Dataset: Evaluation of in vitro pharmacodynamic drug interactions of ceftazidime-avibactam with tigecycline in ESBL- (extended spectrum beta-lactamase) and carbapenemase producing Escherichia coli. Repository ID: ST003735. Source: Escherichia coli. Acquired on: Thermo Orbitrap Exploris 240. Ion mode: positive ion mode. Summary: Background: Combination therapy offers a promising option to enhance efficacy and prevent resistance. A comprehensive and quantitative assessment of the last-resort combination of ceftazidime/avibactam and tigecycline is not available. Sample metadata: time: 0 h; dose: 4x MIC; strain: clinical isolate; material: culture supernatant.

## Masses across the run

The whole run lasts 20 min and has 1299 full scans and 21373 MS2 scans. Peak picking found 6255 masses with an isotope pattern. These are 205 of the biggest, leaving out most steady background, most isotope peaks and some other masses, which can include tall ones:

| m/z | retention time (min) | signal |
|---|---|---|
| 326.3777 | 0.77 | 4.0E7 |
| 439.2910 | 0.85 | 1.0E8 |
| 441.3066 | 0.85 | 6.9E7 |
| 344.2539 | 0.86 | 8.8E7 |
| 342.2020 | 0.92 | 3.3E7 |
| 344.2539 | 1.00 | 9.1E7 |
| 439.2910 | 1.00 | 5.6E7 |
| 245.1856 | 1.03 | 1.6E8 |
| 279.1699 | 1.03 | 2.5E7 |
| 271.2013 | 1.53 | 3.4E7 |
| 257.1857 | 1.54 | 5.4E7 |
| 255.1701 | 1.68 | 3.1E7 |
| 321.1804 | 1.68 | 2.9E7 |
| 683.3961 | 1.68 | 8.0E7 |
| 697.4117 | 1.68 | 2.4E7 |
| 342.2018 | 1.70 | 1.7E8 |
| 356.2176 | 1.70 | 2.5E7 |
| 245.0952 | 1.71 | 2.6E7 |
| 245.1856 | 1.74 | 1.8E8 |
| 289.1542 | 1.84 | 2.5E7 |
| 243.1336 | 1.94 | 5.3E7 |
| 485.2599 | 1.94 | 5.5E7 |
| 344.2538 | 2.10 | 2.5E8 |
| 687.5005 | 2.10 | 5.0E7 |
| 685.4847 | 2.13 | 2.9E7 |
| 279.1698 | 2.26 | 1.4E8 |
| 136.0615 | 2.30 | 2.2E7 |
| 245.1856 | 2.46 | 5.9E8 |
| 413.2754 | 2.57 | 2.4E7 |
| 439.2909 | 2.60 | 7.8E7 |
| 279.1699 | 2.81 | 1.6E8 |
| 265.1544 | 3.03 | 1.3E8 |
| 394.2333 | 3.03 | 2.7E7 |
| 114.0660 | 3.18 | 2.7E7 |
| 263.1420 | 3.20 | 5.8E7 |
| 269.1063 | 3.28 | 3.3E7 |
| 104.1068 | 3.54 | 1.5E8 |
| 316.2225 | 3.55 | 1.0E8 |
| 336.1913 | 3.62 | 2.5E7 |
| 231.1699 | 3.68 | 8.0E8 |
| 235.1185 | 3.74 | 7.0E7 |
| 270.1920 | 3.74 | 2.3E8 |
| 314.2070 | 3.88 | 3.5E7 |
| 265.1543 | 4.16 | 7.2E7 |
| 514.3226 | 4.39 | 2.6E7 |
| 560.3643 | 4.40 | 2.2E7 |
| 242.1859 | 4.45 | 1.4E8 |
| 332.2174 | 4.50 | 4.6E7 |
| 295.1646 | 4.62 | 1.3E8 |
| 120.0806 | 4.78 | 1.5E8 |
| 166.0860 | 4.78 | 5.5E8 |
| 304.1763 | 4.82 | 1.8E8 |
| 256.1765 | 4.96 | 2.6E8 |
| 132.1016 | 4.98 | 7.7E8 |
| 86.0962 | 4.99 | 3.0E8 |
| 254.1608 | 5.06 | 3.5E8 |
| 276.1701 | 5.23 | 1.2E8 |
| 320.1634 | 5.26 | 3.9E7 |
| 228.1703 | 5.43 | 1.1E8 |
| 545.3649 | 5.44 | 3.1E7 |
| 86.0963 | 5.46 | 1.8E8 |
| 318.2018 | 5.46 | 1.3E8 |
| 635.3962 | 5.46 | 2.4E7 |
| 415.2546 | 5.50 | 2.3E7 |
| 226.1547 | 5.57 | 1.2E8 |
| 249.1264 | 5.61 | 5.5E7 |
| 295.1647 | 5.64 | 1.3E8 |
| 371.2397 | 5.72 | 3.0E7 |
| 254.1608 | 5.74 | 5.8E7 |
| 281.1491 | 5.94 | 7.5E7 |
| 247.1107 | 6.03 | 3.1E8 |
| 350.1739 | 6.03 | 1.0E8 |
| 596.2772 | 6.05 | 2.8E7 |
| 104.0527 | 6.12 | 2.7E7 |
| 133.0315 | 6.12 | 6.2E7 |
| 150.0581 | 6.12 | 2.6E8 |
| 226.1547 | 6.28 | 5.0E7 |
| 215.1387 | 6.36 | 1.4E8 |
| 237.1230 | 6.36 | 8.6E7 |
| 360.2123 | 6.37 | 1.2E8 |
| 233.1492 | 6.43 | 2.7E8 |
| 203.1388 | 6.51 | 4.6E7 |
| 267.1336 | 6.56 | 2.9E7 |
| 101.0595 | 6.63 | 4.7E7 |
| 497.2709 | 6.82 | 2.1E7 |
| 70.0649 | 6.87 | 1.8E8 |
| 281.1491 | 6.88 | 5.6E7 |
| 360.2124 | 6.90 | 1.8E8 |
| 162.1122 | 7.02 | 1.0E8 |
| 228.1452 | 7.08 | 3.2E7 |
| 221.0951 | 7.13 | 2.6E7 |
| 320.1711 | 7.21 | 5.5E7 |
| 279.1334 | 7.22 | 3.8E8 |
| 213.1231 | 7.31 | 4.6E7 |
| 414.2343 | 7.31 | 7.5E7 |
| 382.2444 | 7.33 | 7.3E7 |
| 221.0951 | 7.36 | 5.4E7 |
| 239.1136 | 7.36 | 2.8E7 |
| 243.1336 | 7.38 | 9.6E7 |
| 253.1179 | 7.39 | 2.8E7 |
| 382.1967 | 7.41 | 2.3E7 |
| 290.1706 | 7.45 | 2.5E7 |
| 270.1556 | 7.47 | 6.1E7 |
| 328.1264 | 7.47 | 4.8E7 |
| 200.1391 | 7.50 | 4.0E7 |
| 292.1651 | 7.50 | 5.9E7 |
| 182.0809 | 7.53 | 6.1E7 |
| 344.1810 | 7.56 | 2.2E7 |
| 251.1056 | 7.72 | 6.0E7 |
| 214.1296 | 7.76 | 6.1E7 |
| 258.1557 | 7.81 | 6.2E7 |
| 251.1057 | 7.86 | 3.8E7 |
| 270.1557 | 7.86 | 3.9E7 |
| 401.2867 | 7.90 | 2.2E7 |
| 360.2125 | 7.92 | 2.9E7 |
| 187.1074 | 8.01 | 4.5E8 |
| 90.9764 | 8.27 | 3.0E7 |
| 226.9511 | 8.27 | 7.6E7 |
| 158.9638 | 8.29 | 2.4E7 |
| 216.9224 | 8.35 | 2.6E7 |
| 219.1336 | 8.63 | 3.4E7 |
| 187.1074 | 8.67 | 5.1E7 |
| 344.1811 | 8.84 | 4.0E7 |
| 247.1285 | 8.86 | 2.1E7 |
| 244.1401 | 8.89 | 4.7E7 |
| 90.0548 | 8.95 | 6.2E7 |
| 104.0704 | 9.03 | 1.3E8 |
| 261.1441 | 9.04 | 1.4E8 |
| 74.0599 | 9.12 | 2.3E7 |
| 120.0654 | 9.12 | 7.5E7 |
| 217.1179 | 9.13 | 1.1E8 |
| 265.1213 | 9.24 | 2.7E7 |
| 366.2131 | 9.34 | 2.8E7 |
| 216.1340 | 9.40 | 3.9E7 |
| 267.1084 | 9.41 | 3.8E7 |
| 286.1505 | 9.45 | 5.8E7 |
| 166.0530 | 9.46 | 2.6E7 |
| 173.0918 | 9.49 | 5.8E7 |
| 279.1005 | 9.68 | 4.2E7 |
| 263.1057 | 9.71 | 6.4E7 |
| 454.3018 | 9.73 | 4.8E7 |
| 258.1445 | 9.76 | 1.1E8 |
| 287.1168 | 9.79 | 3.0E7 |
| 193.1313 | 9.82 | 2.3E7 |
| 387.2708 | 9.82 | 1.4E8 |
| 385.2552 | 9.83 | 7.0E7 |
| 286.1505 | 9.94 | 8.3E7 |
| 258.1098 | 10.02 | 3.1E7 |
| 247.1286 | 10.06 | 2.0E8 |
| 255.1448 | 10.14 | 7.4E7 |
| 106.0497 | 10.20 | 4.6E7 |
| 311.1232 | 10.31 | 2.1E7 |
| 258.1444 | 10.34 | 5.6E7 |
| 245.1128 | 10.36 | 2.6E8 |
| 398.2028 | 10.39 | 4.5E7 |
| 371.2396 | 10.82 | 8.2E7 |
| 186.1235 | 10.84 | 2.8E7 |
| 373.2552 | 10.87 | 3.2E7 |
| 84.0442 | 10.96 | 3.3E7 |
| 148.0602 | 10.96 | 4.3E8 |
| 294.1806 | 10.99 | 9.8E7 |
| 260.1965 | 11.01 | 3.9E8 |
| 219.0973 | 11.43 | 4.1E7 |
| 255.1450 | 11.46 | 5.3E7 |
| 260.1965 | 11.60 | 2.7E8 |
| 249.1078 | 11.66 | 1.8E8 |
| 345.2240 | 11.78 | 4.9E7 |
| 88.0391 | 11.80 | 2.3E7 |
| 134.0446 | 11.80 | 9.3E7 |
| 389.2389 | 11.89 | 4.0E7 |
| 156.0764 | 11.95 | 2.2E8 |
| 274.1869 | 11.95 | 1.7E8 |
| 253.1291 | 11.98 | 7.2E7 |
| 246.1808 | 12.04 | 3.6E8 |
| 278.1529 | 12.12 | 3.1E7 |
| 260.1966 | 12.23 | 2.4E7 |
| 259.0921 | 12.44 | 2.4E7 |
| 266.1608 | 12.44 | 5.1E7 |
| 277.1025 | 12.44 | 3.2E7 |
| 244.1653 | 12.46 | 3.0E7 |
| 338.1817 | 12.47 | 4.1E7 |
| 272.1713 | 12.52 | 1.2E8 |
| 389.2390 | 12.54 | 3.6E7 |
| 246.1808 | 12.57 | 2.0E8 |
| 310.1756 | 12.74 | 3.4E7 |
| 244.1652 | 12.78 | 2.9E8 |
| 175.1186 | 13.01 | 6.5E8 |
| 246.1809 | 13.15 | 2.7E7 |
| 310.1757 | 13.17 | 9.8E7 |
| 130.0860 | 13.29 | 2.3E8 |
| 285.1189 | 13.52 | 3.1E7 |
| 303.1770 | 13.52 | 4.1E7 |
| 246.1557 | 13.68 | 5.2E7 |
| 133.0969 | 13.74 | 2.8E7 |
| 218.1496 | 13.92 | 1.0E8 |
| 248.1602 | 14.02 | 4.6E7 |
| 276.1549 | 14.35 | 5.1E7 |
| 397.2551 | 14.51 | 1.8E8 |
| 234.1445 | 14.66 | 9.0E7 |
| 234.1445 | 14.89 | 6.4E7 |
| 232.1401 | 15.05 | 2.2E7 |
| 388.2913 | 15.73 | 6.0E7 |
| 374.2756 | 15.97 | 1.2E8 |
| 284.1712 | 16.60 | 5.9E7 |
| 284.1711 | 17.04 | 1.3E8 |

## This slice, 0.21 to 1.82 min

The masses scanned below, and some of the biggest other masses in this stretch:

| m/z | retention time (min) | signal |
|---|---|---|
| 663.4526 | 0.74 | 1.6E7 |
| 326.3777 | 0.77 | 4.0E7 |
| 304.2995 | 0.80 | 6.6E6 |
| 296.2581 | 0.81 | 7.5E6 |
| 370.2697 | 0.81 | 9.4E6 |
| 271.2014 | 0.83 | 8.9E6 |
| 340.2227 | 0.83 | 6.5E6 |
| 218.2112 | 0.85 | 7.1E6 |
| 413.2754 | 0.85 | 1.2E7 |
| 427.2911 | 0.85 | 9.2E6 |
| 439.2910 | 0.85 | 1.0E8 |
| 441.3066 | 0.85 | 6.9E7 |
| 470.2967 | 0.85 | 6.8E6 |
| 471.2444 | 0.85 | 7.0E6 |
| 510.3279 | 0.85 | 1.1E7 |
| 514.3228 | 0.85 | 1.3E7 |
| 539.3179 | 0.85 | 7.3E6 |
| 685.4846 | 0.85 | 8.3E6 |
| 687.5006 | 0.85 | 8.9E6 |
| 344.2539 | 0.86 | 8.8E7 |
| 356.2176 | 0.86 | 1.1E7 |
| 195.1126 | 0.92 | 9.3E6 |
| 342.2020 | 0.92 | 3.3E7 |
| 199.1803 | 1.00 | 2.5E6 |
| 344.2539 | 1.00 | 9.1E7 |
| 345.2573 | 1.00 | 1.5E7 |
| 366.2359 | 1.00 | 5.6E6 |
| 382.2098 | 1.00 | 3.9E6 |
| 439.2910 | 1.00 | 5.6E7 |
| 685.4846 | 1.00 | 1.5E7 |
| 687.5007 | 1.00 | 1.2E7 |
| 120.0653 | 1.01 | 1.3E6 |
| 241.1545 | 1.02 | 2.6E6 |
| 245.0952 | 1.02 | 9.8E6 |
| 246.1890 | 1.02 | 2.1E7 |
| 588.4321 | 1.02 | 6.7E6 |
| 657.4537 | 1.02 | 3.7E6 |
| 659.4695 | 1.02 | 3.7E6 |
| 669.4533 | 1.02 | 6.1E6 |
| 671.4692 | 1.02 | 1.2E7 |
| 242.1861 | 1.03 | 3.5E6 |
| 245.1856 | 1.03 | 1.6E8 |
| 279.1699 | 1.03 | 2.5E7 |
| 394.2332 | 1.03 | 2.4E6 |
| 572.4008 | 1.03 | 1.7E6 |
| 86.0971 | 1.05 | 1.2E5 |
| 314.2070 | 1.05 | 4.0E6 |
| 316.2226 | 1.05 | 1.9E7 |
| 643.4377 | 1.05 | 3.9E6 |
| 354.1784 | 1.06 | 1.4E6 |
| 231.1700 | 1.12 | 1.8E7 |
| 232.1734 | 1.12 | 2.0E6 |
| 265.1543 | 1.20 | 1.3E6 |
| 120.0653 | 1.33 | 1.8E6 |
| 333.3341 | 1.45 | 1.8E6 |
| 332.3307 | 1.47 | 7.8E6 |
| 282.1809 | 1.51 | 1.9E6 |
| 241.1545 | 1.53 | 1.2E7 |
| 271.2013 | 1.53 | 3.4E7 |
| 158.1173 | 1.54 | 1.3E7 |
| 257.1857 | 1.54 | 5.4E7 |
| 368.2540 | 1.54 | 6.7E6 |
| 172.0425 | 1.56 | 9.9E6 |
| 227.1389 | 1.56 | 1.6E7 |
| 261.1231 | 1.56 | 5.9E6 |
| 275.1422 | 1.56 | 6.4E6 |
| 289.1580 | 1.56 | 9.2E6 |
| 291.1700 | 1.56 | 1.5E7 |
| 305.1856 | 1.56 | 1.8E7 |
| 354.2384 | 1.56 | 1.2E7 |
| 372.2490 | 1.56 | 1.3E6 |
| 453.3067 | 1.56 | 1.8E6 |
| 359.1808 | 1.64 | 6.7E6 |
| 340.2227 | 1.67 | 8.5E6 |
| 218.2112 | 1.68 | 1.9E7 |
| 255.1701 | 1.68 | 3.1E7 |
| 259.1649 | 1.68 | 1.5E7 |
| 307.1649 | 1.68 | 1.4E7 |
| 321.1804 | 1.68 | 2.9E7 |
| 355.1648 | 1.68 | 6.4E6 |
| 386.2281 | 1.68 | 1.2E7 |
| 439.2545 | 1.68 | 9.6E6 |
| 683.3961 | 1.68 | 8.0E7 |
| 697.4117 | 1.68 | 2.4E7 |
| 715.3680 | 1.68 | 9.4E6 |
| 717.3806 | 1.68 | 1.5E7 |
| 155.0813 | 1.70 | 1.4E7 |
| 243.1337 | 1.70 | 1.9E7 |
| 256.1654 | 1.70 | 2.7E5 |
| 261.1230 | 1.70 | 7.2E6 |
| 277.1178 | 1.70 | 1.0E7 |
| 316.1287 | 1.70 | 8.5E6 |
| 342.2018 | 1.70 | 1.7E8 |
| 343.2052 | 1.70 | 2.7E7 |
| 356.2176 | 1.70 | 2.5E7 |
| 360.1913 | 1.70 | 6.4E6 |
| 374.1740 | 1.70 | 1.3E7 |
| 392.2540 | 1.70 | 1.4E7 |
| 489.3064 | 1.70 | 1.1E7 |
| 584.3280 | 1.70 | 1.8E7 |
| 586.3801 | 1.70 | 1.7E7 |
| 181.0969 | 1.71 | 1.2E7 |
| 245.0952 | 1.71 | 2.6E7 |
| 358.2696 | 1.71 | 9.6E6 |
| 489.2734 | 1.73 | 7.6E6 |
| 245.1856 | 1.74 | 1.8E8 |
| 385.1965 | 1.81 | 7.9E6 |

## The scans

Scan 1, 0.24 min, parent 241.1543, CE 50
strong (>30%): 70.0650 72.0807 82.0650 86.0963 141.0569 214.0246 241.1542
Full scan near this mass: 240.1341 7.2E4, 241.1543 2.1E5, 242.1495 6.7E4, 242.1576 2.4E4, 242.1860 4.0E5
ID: Composition C12H21N2O3+; not identified further. Confidence 1.00. Likely class: Carboxylic acids and derivatives.
Peaks: 70.0650 C4H8N+ | 72.0807 C4H10N+ | 82.0650 C5H8N+ | 86.0963 C5H12N+ | 141.0569 C10H7N+• | 241.1542 precursor

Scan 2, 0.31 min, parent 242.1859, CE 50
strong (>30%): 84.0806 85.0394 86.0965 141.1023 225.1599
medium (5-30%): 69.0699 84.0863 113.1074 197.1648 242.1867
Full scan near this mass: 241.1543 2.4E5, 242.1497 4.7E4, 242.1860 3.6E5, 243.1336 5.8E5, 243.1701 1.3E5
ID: Ion C12H24N3O2+, likely [M+H]+ of C12H23N3O2; structure open. Confidence 0.74.
Possible structures for C12H23N3O2 [M+H]+ (probability): 3-(4-aminobutyl)-6-(2-methylpropyl)piperazine-2,5-dione, CC(C)CC1NC(=O)C(CCCCN)NC1=O (0.34) | 3-(4-aminobutyl)-6-[(2S)-butan-2-yl]piperazine-2,5-dione, CCC(C)C1NC(=O)C(CCCCN)NC1=O (in silico) (0.12) | other (0.54)
Peaks: 69.0699 C5H9+ | 84.0806 C5H10N+ | 85.0394 C3H5N2O+ | 86.0965 C5H12N+ | 113.1074 C6H13N2+ | 141.1023 C7H13N2O+ | 197.1648 C11H21N2O+ loss of CH3NO | 225.1599 C12H21N2O2+ loss of NH3 | 242.1867 precursor

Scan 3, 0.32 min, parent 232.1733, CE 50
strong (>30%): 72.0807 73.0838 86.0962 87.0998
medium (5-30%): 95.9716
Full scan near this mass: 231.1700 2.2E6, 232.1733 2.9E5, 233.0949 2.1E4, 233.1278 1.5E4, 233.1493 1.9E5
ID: Tentatively ValylIsoleucine, CCC(C)C(NC(=O)C(N)C(C)C)C(=O)O or a related isomer (C11H22N2O3, [M+H]+). Confidence 0.51. Likely class: Carboxylic acids and derivatives. The selected precursor is its M+1 isotope peak.

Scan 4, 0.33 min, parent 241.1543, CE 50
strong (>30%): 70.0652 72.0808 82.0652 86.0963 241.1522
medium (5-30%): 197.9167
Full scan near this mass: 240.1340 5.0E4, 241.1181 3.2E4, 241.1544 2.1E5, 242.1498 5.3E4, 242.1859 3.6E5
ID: Composition C12H21N2O3+; not identified further. Confidence 1.00.
Peaks: 70.0652 C4H8N+ | 72.0808 C4H10N+ | 82.0652 C5H8N+ | 86.0963 C5H12N+ | 241.1522 precursor

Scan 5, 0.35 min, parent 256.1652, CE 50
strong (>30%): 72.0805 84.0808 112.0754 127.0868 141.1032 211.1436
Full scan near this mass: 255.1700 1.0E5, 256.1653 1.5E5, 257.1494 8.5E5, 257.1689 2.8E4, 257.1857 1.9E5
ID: Composition C12H22N3O3+; not identified further. Confidence 0.99.
Peaks: 72.0805 C4H10N+ | 84.0808 C5H10N+ | 112.0754 C6H10NO+ | 127.0868 C6H11N2O+ | 211.1436 C11H19N2O2+ loss of CH3NO

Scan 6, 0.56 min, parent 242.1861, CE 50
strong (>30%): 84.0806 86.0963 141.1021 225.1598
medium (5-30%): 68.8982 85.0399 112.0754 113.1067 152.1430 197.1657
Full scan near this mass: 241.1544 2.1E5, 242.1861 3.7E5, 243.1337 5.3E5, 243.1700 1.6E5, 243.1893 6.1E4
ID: Composition C12H24N3O2+; not identified further. Confidence 0.98.
Peaks: 84.0806 C5H10N+ | 85.0399 C3H5N2O+ | 86.0963 C5H12N+ | 112.0754 C6H10NO+ | 113.1067 C6H13N2+ | 141.1021 C7H13N2O+ | 152.1430 C10H18N+ loss of C2H6N2O2 | 225.1598 C12H21N2O2+ loss of NH3

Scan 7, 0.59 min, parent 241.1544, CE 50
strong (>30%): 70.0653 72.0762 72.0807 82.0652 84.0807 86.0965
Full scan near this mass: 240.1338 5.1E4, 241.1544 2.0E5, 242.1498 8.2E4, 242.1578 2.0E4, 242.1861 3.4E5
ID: Composition C12H21N2O3+; not identified further. Confidence 1.00. Likely class: Carboxylic acids and derivatives.
Peaks: 70.0653 C4H8N+ | 72.0807 C4H10N+ | 82.0652 C5H8N+ | 84.0807 C5H10N+ | 86.0965 C5H12N+

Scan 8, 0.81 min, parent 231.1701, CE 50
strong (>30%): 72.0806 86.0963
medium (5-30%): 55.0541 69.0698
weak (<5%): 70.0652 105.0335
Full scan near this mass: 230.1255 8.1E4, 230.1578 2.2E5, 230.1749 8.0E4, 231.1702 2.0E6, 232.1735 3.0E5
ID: Tentatively ValylIsoleucine, CCC(C)C(NC(=O)C(N)C(C)C)C(=O)O or a related isomer (C11H22N2O3, [M+H]+). Confidence 0.55. Likely class: Carboxylic acids and derivatives.
Peaks: 55.0541 C4H7+ | 69.0698 C5H9+ | 72.0806 C4H10N+ | 86.0963 C5H12N+ | 105.0335 C7H5O+

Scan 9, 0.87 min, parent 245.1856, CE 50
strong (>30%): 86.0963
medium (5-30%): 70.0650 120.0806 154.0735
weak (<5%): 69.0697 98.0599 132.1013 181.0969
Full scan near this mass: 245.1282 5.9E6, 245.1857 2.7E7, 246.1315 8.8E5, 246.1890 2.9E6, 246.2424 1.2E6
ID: Ion C12H25N2O3+, likely [M+H]+ of C12H24N2O3; structure open. Confidence 0.99. Likely class: Carboxylic acids and derivatives.
Possible structures for C12H24N2O3 [M+H]+ (probability): Isoleucylisoleucine, CCC(C)C(N)C(=O)NC(C(=O)O)C(C)CC (0.08) | H-Leu-Ile-OH, CCC(C)C(NC(=O)C(N)CC(C)C)C(=O)O (0.06) | Leucylleucine, CC(C)CC(N)C(=O)NC(CC(C)C)C(=O)O (0.05) | H-Ile-Leu-OH, CCC(C)C(N)C(=O)NC(CC(C)C)C(=O)O (0.04) | other (0.77)
Peaks: 69.0697 C5H9+ | 70.0650 C4H8N+ | 86.0963 C5H12N+ | 98.0599 C5H8NO+ | 120.0806 C8H10N+

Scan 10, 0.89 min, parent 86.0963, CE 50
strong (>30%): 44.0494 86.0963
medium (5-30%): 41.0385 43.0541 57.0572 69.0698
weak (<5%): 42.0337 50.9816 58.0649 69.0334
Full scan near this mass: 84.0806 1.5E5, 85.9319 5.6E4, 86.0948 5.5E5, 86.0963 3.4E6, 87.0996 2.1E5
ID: This mass peaks at the same time as that of scan 2, which has this ion among its fragments, so it may be a piece formed before the scan. From this scan alone: Composition C5H12N+; not identified further. Possibly formed in the source. Confidence 1.00.
Peaks: 41.0385 C3H5+ loss of C2H7N | 42.0337 C2H4N+ loss of C3H8 | 43.0541 C3H7+ loss of C2H5N | 44.0494 C2H6N+ loss of C3H6 | 58.0649 C3H8N+ loss of C2H4 | 69.0698 C5H9+ loss of NH3 | 86.0963 precursor

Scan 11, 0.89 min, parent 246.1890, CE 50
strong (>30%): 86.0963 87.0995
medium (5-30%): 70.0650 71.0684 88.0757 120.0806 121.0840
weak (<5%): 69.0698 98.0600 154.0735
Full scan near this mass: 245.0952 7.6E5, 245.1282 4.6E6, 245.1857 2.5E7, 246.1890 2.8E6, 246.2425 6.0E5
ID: Composition C12H25N2O3+; not identified further. The selected precursor is its M+1 isotope peak. Confidence 0.97.

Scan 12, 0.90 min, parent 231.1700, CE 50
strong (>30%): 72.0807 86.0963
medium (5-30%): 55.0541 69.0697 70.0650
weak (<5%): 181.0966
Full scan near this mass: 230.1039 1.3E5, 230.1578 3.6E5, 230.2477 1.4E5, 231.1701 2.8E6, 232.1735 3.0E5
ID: Formula C11H22N2O3, ion [M+H]+. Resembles ValylIsoleucine (CCC(C)C(NC(=O)C(N)C(C)C)C(=O)O) but not peak for peak; possibly an isomer. Compound class: Organic acids and derivatives / Carboxylic acids and derivatives.
Peaks: 55.0541 C4H7+ | 70.0650 C4H8N+ | 72.0807 C4H10N+ | 86.0963 C5H12N+

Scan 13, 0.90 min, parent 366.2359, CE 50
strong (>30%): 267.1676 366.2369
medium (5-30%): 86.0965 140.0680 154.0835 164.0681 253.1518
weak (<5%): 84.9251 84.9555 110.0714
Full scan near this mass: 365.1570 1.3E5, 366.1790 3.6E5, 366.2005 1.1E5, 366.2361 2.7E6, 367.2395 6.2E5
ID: Ion C17H33N3NaO4+, likely [M+Na]+ of C17H33N3O4; structure open. Confidence 1.00.
Peaks: 86.0965 C5H12N+ | 110.0714 C5H8N3+ | 140.0680 C5H11NNaO2+ | 154.0835 C6H13NNaO2+ | 164.0681 C7H11NNaO2+ | 253.1518 C11H22N2NaO3+ | 267.1676 C12H24N2NaO3+ loss of C5H9NO | 366.2369 precursor

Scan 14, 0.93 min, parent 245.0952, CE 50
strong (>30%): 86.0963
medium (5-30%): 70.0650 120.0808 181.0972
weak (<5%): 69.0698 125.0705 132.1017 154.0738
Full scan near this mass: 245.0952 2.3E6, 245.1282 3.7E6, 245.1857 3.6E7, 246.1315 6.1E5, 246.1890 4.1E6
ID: Ion C10H17N2O3S+, likely [M+H]+ of C10H16N2O3S; structure open. Confidence 0.76. The spectrum may be mixed.
Possible structures for C10H16N2O3S [M+H]+ (probability): Cyclo(L-Pro-OMet), C[S+]([O-])CCC1NC(=O)C2CCCN2C1=O (0.15) | other (0.85)
Peaks: 69.0698 C5H9+ | 70.0650 C4H8N+ | 86.0963 C5H12N+ | 120.0808 C8H10N+ | 181.0972 C9H13N2O2+ loss of CH4OS

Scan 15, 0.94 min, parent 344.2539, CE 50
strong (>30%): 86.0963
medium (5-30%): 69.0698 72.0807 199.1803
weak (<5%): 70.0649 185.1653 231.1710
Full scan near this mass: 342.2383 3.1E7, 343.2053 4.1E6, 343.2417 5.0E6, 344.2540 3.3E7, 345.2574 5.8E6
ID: Comes out with scan 13, and together they fit one molecule, C17H33N3O4, as [M+Na]+ there and [M+H]+ here. That would make the ion C17H34N3O4+.
Possible structures for C17H33N3O4 [M+H]+ (probability): Ile-Ile-Val, CCC(C)C(N)C(=O)NC(C(=O)NC(C(=O)O)C(C)C)C(C)CC (0.18) | Leu-Ile-Val, CCC(C)C(NC(=O)C(N)CC(C)C)C(=O)NC(C(=O)O)C(C)C (0.07) | Ile-Leu-Val, CCC(C)C(N)C(=O)NC(CC(C)C)C(=O)NC(C(=O)O)C(C)C (0.07) | Leu-Leu-Val, CC(C)CC(N)C(=O)NC(CC(C)C)C(=O)NC(C(=O)O)C(C)C (0.05) | other (0.63)
Peaks: 69.0698 C5H9+ | 72.0807 C4H10N+ | 86.0963 C5H12N+ | 199.1803 C11H23N2O+

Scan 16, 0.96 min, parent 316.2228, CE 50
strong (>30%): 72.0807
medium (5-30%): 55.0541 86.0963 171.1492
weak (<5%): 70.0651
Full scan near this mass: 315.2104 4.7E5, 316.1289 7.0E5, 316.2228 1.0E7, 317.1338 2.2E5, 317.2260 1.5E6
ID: [M+H]+ of C15H29N3O4; probably CC(C)C(N)C(=O)NC(C(=O)NC(C(=O)O)C(C)C)C(C)C or a near isomer. Confidence 0.77.
Peaks: 55.0541 C4H7+ | 72.0807 C4H10N+ | 86.0963 C5H12N+ | 171.1492 C9H19N2O+

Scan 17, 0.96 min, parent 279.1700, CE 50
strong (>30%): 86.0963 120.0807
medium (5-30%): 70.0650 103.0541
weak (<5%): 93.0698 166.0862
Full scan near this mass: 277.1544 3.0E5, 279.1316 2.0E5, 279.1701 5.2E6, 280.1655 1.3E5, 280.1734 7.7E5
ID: Tentatively H-Phe-Leu-OH, CC(C)CC(NC(=O)C(N)Cc1ccccc1)C(=O)O or a related isomer (C15H22N2O3, [M+H]+). Confidence 0.54. Likely class: Carboxylic acids and derivatives.
Peaks: 70.0650 C4H8N+ | 86.0963 C5H12N+ | 103.0541 C8H7+ | 120.0807 C8H10N+

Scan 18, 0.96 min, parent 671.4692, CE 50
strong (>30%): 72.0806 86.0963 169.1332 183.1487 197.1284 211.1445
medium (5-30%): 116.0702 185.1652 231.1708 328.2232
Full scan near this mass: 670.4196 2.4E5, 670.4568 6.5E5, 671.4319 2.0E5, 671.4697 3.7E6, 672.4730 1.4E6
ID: Small ions: 169.1332 C9H17N2O+, 116.0702 C5H10NO2+, 86.0963 C5H12N+, 72.0806 C4H10N+. Often a marker: 86.0963 (leucine or isoleucine immonium); isomers are possible. Ranked ion formulas (unconfirmed): C33H63N6O8+, score 0.30. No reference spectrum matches.

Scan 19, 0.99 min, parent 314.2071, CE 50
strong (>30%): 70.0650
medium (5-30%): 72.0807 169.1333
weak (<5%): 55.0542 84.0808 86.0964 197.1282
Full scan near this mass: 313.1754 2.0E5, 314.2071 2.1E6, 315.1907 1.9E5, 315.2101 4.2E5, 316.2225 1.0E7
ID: Tentatively Pro-Val-Val, CC(C)C(NC(=O)C(NC(=O)C1CCCN1)C(C)C)C(=O)O or a related isomer (C15H27N3O4, [M+H]+). Confidence 0.67.
Peaks: 70.0650 C4H8N+ | 72.0807 C4H10N+ | 169.1333 C9H17N2O+

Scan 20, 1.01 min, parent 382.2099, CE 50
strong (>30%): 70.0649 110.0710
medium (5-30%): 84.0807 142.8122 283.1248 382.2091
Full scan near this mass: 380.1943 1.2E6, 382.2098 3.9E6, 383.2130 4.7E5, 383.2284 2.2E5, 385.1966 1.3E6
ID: Appears at about the same time as scan 13, and the two masses fit one molecule, C17H33N3O4, as [M+Na]+ there and [M+K]+ here. Tentatively Leu-Ile-Val, CCC(C)C(NC(=O)C(N)CC(C)C)C(=O)NC(C(=O)O)C(C)C or a related isomer (C17H33N3O4, [M+K]+). Another ion of the same compound would help confirm this. Confidence 0.51.
Peaks: 70.0649 C4H8N+ | 84.0807 C5H10N+ | 110.0710 C5H8N3+ | 382.2091 precursor

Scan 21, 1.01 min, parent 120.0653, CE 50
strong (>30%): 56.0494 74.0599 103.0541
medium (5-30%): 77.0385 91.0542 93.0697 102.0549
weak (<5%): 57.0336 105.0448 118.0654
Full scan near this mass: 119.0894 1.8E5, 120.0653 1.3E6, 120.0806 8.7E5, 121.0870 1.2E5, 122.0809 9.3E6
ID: Composition C4H10NO3+; not identified further.

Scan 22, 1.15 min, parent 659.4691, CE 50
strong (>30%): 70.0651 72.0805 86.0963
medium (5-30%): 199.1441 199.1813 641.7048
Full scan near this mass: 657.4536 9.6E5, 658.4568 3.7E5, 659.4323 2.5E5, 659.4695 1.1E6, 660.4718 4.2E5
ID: Ion formula probably C32H63N6O8+. Confidence 0.84.
Possible structures for C16H31N3O4 [2M+H]+ (probability): Val-Leu-Val, CC(C)CC(NC(=O)C(N)C(C)C)C(=O)NC(C(=O)O)C(C)C (0.18) | Val-Val-Ile, CCC(C)C(NC(=O)C(NC(=O)C(N)C(C)C)C(C)C)C(=O)O (0.08) | Val-Ile-Val, CCC(C)C(NC(=O)C(N)C(C)C)C(=O)NC(C(=O)O)C(C)C (0.05) | Val-Val-Leu, CC(C)CC(NC(=O)C(NC(=O)C(N)C(C)C)C(C)C)C(=O)O (0.04) | other (0.65)
Peaks: 70.0651 C4H8N+ | 72.0805 C4H10N+ | 86.0963 C5H12N+ | 199.1441 C10H19N2O2+

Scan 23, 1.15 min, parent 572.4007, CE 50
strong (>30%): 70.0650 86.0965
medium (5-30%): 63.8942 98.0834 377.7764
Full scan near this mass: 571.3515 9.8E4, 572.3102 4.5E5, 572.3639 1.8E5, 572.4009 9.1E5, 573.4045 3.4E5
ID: Small ions: 86.0965 C5H12N+, 70.0650 C4H8N+. Often a marker: 86.0965 (leucine or isoleucine immonium), 70.0650 (proline immonium); isomers are possible. No confident formula. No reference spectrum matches.

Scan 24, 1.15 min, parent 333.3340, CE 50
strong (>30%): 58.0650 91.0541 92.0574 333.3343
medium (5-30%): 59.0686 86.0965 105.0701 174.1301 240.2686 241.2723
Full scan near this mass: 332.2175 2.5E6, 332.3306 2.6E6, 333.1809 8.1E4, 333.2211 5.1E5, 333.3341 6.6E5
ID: [M]+ of C23H42N; probably Benzyl-dimethyl-tetradecylammonium, CCCCCCCCCCCCCC[N+](C)(C)Cc1ccccc1 or a near isomer. Confidence 0.74. Likely class: Benzene and substituted derivatives. The selected precursor is its M+1 isotope peak.

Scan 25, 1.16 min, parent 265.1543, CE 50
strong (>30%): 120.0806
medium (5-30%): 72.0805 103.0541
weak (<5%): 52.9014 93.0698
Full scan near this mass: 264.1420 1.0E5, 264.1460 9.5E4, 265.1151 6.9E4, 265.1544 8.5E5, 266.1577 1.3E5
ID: [M+H]+ of C14H20N2O3; probably Phenylalanylvaline, CC(C)C(NC(=O)C(N)Cc1ccccc1)C(=O)O or a near isomer. Confidence 0.79. Likely class: Carboxylic acids and derivatives.
Peaks: 72.0805 C4H10N+ | 103.0541 C8H7+ | 120.0806 C8H10N+

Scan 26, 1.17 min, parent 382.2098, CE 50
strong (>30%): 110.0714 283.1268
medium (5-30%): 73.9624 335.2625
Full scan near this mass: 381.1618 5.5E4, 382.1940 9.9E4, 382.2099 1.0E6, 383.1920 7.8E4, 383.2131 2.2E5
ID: This mass peaks at the same time as that of scan 13, and the two masses fit one molecule, C17H33N3O4, as [M+Na]+ there and [M+K]+ here. Tentatively Leu-Ile-Val, CCC(C)C(NC(=O)C(N)CC(C)C)C(=O)NC(C(=O)O)C(C)C or a related isomer (C17H33N3O4, [M+K]+). Another ion of the same compound would help confirm this. Confidence 0.51.
Peaks: 110.0714 C5H8N3+

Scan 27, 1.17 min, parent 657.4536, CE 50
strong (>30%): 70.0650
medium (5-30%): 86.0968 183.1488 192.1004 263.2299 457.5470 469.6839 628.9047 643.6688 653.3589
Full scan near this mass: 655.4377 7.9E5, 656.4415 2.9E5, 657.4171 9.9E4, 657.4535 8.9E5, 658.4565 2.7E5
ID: Small ions: 86.0968 C5H12N+, 70.0650 C4H8N+. Often a marker: 70.0650 (proline immonium); isomers are possible. No confident formula. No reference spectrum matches.

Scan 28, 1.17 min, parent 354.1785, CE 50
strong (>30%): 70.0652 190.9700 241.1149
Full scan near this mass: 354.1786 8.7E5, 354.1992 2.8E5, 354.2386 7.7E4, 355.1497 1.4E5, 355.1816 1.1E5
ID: This mass peaks at the same time as that of scan 16, and together they fit one molecule, C15H29N3O4, as [M+H]+ there and [M+K]+ here. The ion is then C15H29KN3O4+.

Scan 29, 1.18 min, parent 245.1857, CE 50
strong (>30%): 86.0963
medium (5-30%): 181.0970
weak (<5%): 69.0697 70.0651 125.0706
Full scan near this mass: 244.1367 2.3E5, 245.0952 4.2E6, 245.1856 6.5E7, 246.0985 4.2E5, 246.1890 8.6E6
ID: Tentatively H-Leu-Ile-OH, CCC(C)C(NC(=O)C(N)CC(C)C)C(=O)O or a related isomer (C12H24N2O3, [M+H]+). Confidence 0.57.
Peaks: 69.0697 C5H9+ | 86.0963 C5H12N+

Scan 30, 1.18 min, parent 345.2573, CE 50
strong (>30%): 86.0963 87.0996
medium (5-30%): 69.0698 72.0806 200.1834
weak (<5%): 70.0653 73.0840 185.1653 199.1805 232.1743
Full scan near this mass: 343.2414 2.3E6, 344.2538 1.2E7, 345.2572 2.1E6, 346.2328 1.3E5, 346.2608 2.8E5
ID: Tentatively Leu-Ile-Val, CCC(C)C(NC(=O)C(N)CC(C)C)C(=O)NC(C(=O)O)C(C)C or a related isomer (C17H33N3O4, [M+H]+). The selected precursor is its M+1 isotope peak. Confidence 0.51.

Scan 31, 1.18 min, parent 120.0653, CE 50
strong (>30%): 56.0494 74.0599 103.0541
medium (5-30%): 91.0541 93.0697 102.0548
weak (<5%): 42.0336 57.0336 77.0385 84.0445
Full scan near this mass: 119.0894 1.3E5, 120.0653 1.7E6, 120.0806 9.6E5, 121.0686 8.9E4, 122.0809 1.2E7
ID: Composition C4H10NO3+; not identified further.

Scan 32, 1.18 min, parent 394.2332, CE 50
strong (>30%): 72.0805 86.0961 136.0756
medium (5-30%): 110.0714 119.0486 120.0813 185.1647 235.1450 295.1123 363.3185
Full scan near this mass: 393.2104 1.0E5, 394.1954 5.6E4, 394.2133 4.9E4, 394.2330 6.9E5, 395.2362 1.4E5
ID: Tentatively Tyr-Val-Leu, CC(C)CC(NC(=O)C(NC(=O)C(N)Cc1ccc(O)cc1)C(C)C)C(=O)O or a related isomer (C20H31N3O5, [M+H]+). Confidence 0.52.
Possible structures for C20H31N3O5 [M+H]+ (probability): Tyr-Val-Leu, CC(C)CC(NC(=O)C(NC(=O)C(N)Cc1ccc(O)cc1)C(C)C)C(=O)O (0.25) | Tyr-Val-Ile, CCC(C)C(NC(=O)C(NC(=O)C(N)Cc1ccc(O)cc1)C(C)C)C(=O)O (0.07) | other (0.68)
Peaks: 72.0805 C4H10N+ | 86.0961 C5H12N+ | 110.0714 C5H8N3+ | 119.0486 C8H7O+ | 120.0813 C8H10N+ | 136.0756 C8H10NO+ | 185.1647 C10H21N2O+

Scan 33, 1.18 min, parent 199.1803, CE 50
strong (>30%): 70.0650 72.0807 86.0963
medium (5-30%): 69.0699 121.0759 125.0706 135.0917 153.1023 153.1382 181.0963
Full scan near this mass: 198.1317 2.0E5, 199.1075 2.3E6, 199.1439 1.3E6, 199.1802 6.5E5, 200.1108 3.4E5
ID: Ion C11H23N2O+, likely [M+H]+ of C11H22N2O; structure open. Confidence 0.77. The spectrum may be mixed.
Peaks: 69.0699 C5H9+ | 70.0650 C4H8N+ | 72.0807 C4H10N+ | 86.0963 C5H12N+ | 153.1382 C9H17N2+ loss of C2H6O

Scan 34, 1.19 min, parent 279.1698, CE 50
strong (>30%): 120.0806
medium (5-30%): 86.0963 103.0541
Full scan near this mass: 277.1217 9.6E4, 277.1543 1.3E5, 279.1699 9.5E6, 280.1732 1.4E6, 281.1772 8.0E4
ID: Tentatively H-Phe-Leu-OH, CC(C)CC(NC(=O)C(N)Cc1ccccc1)C(=O)O or a related isomer (C15H22N2O3, [M+H]+). Confidence 0.55. Likely class: Carboxylic acids and derivatives.
Peaks: 86.0963 C5H12N+ | 103.0541 C8H7+ | 120.0806 C8H10N+

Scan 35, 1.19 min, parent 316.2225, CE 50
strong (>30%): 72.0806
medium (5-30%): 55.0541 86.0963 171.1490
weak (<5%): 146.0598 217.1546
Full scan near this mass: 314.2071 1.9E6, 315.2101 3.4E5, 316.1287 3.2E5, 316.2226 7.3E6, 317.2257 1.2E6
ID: [M+H]+ of C15H29N3O4; probably CC(C)C(N)C(=O)NC(C(=O)NC(C(=O)O)C(C)C)C(C)C or a near isomer. Confidence 0.77.
Peaks: 55.0541 C4H7+ | 72.0806 C4H10N+ | 86.0963 C5H12N+ | 171.1490 C9H19N2O+

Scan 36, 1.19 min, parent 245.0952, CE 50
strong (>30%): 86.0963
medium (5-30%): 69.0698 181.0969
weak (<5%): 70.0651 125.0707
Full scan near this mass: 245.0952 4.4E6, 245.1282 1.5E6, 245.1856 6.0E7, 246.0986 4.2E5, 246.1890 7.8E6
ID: Ion C10H17N2O3S+, likely [M+H]+ of C10H16N2O3S; structure open. Confidence 0.76. Likely class: Carboxylic acids and derivatives. The spectrum may be mixed.
Possible structures for C10H16N2O3S [M+H]+ (probability): Cyclo(L-Pro-OMet), C[S+]([O-])CCC1NC(=O)C2CCCN2C1=O (0.15) | other (0.85)
Peaks: 69.0698 C5H9+ | 86.0963 C5H12N+ | 181.0969 C9H13N2O2+ loss of CH4OS

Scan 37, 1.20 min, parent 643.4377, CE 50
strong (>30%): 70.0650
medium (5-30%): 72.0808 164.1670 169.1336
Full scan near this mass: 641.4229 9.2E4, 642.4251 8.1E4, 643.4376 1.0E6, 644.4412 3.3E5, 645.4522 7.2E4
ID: Ion formula probably C31H59N6O8+. Confidence 0.68.
Peaks: 70.0650 C4H8N+ | 72.0808 C4H10N+ | 169.1336 C9H17N2O+

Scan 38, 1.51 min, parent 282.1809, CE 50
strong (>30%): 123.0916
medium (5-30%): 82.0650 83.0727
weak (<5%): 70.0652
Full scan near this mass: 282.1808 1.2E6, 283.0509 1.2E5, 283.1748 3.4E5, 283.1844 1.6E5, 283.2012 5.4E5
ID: Ion C14H24N3O3+, likely [M+H]+ of C14H23N3O3; structure open. Confidence 0.86. Likely class: Carboxylic acids and derivatives.
Peaks: 70.0652 C4H8N+ | 82.0650 C5H8N+ | 123.0916 C7H11N2+

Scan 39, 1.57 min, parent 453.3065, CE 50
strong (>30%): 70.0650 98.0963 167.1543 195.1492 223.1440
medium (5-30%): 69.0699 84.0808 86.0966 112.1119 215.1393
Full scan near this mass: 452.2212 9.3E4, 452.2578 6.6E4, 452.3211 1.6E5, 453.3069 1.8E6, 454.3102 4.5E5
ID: Ion formula probably C23H41N4O5+. Confidence 0.69.
Peaks: 69.0699 C5H9+ | 70.0650 C4H8N+ | 84.0808 C5H10N+ | 86.0966 C5H12N+ | 98.0963 C6H12N+ | 112.1119 C7H14N+ | 167.1543 C10H19N2+ | 195.1492 C11H19N2O+ | 215.1393 C10H19N2O3+ | 223.1440 C12H19N2O2+

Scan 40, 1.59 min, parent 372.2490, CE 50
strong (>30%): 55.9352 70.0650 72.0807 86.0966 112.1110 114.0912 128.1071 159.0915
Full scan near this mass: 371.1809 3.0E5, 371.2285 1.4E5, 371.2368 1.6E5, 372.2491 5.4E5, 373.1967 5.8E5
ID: Ion formula probably C18H34N3O5+. Another ion of the same compound would help confirm this. Confidence 0.88.
Peaks: 70.0650 C4H8N+ | 72.0807 C4H10N+ | 86.0966 C5H12N+ | 112.1110 C7H14N+ | 114.0912 C6H12NO+ | 128.1071 C7H14NO+ | 159.0915 C10H11N2+

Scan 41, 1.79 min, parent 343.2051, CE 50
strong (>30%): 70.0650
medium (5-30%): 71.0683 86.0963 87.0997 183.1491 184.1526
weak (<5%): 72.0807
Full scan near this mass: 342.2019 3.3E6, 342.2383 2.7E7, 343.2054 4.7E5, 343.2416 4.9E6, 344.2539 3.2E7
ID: Ion C16H28N3O5+, likely [M+H]+ of C16H27N3O5; structure open. Confidence 0.91. Likely class: Carboxylic acids and derivatives. The selected precursor is its M+1 isotope peak. The spectrum may be mixed.

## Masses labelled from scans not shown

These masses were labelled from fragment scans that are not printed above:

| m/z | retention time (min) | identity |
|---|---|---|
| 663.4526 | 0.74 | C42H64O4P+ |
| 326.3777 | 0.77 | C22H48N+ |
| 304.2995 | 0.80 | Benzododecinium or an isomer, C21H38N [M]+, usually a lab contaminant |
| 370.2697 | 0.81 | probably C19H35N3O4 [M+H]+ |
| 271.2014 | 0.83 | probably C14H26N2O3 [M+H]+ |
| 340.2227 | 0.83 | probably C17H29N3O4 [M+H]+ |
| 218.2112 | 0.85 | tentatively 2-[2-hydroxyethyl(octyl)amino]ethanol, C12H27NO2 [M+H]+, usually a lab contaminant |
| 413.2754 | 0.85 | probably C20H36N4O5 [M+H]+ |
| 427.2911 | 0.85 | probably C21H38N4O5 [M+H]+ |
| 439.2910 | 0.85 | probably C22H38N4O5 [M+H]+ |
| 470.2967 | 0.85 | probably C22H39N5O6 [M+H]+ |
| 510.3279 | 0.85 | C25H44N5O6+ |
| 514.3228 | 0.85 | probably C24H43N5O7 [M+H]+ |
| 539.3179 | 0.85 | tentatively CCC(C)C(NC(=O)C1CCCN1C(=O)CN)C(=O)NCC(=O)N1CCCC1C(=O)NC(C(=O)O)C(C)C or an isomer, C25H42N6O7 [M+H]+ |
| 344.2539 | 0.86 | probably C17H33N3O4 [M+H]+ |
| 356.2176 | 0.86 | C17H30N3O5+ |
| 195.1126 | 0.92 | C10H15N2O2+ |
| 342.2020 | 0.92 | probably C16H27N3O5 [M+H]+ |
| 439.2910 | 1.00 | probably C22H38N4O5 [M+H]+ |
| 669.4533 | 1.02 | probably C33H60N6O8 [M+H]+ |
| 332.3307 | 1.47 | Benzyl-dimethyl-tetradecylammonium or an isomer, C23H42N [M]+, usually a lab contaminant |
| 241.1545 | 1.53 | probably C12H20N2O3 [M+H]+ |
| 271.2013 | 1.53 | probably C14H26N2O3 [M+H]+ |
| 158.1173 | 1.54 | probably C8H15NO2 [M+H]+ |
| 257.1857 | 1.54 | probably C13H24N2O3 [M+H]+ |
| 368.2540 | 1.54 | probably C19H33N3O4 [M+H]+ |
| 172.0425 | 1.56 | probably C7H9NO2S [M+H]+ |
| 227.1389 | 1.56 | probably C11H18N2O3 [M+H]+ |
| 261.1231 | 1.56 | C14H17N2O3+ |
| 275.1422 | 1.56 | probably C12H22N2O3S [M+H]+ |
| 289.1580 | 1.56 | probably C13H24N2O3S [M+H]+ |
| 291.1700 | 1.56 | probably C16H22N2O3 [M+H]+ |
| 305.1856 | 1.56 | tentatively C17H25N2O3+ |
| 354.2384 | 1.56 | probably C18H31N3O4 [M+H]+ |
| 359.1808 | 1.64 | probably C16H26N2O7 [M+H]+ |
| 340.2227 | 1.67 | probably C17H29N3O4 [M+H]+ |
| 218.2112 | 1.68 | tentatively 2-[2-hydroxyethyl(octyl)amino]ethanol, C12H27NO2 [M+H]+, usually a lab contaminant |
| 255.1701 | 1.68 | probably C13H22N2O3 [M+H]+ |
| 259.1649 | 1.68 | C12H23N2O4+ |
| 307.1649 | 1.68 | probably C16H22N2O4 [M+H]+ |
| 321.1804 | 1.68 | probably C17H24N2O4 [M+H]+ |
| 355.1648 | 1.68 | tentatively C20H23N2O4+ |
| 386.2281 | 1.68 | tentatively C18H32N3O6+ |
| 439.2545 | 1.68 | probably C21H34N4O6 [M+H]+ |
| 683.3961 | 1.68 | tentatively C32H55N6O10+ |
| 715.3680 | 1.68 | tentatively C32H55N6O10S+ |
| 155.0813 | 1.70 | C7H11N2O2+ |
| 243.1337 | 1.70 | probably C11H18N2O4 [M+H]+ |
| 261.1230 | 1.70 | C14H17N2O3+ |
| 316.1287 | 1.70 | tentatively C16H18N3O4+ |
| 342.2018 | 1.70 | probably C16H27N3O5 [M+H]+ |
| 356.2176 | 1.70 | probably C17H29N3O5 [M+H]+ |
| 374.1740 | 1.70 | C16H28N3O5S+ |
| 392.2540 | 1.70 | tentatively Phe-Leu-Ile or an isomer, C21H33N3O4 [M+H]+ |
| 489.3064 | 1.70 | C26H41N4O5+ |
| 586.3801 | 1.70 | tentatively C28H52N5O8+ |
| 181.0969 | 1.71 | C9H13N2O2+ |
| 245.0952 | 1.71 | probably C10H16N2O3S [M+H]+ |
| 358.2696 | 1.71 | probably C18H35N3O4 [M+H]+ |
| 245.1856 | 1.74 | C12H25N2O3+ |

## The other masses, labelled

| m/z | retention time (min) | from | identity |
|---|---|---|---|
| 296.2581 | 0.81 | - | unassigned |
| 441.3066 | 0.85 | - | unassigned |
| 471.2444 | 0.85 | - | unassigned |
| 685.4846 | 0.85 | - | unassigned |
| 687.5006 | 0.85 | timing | probably [2M+H]+ of the molecule that gives 344.2539 (C17H33N3O4) |
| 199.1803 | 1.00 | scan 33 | probably C11H22N2O [M+H]+ (the spectrum may be mixed) |
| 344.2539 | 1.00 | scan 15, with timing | probably [M+H]+ of the molecule that gives 382.2098 (tentatively Leu-Ile-Val or an isomer) |
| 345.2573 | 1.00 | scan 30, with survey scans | probably an isotope peak of 344.2539 |
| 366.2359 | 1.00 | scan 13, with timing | probably [M+Na]+ of the molecule that gives 382.2098 (tentatively Leu-Ile-Val or an isomer) |
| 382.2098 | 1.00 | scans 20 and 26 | tentatively Leu-Ile-Val or an isomer, C17H33N3O4 [M+K]+ |
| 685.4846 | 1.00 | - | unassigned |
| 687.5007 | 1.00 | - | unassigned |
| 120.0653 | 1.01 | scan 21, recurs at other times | probably C4H10NO3+ (perhaps background, or a peak's tail) |
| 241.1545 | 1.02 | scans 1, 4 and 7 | C12H21N2O3+ |
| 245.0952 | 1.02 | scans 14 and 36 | probably C10H16N2O3S [M+H]+ (the spectrum may be mixed) |
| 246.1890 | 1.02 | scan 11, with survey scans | probably an isotope peak of 245.1856 |
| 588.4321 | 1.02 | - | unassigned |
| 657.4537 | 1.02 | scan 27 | unassigned |
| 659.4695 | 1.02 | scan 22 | tentatively C32H63N6O8+ |
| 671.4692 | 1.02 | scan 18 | unassigned |
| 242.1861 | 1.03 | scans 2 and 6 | probably C12H23N3O2 [M+H]+ |
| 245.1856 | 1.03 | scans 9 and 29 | tentatively H-Leu-Ile-OH or an isomer, C12H24N2O3 [M+H]+ |
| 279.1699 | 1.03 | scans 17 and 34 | tentatively H-Phe-Leu-OH or an isomer, C15H22N2O3 [M+H]+ |
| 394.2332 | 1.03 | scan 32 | tentatively Tyr-Val-Leu or an isomer, C20H31N3O5 [M+H]+ |
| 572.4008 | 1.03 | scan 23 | unassigned |
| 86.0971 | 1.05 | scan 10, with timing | C5H12N+, probably an in-source fragment of the molecule that gives 279.1699 (tentatively H-Phe-Leu-OH or an isomer) |
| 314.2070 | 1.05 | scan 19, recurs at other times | tentatively Pro-Val-Val or an isomer, C15H27N3O4 [M+H]+ (perhaps background, or a peak's tail) |
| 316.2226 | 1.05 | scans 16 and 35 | likely CC(C)C(N)C(=O)NC(C(=O)NC(C(=O)O)C(C)C)C(C)C or an isomer, C15H29N3O4 [M+H]+ |
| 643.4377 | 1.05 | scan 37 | tentatively C31H59N6O8+ |
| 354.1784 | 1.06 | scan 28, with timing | probably [M+K]+ of the molecule that gives 316.2226 (likely CC(C)C(N)C(=O)NC(C(=O)NC(C(=O)O)C(C)C)C(C)C or an isomer) |
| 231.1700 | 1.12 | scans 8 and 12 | tentatively ValylIsoleucine or an isomer, C11H22N2O3 [M+H]+ |
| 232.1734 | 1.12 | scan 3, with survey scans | probably an isotope peak of 231.1700 |
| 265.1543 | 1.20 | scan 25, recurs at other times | likely Phenylalanylvaline or an isomer, C14H20N2O3 [M+H]+ (perhaps background, or a peak's tail) |
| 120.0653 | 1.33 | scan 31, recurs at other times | probably C4H10NO3+ (perhaps background, or a peak's tail) |
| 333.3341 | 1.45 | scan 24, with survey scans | probably an isotope peak of 332.3307 |
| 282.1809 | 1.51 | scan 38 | probably C14H23N3O3 [M+H]+ |
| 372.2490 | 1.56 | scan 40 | tentatively C18H34N3O5+ |
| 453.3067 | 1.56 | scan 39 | tentatively C23H41N4O5+ |
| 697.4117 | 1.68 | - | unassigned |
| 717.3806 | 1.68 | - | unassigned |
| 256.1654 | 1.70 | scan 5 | C12H22N3O3+ |
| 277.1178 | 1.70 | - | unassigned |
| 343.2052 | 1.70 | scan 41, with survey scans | probably an isotope peak of 342.2018 |
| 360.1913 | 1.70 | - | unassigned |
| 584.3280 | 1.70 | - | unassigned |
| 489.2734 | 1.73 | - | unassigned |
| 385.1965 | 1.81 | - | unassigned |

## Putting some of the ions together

- At 0.86 min, 2 masses probably come from one molecule, C17H33N3O4: 344.2539 [M+H]+ and 687.5006 [2M+H]+.
- At 1.00 min, 3 masses probably come from one molecule, tentatively Leu-Ile-Val or an isomer (C17H33N3O4): 382.2098 [M+K]+, 344.2539 [M+H]+ and 366.2359 [M+Na]+.
- At 1.03 min, 2 masses probably come from one molecule, tentatively H-Phe-Leu-OH or an isomer (C15H22N2O3): 279.1699 [M+H]+ and 86.0971 fragment.
- At 1.05 min, 2 masses probably come from one molecule, likely CC(C)C(N)C(=O)NC(C(=O)NC(C(=O)O)C(C)C)C(C)C or an isomer (C15H29N3O4): 316.2226 [M+H]+ and 354.1784 [M+K]+.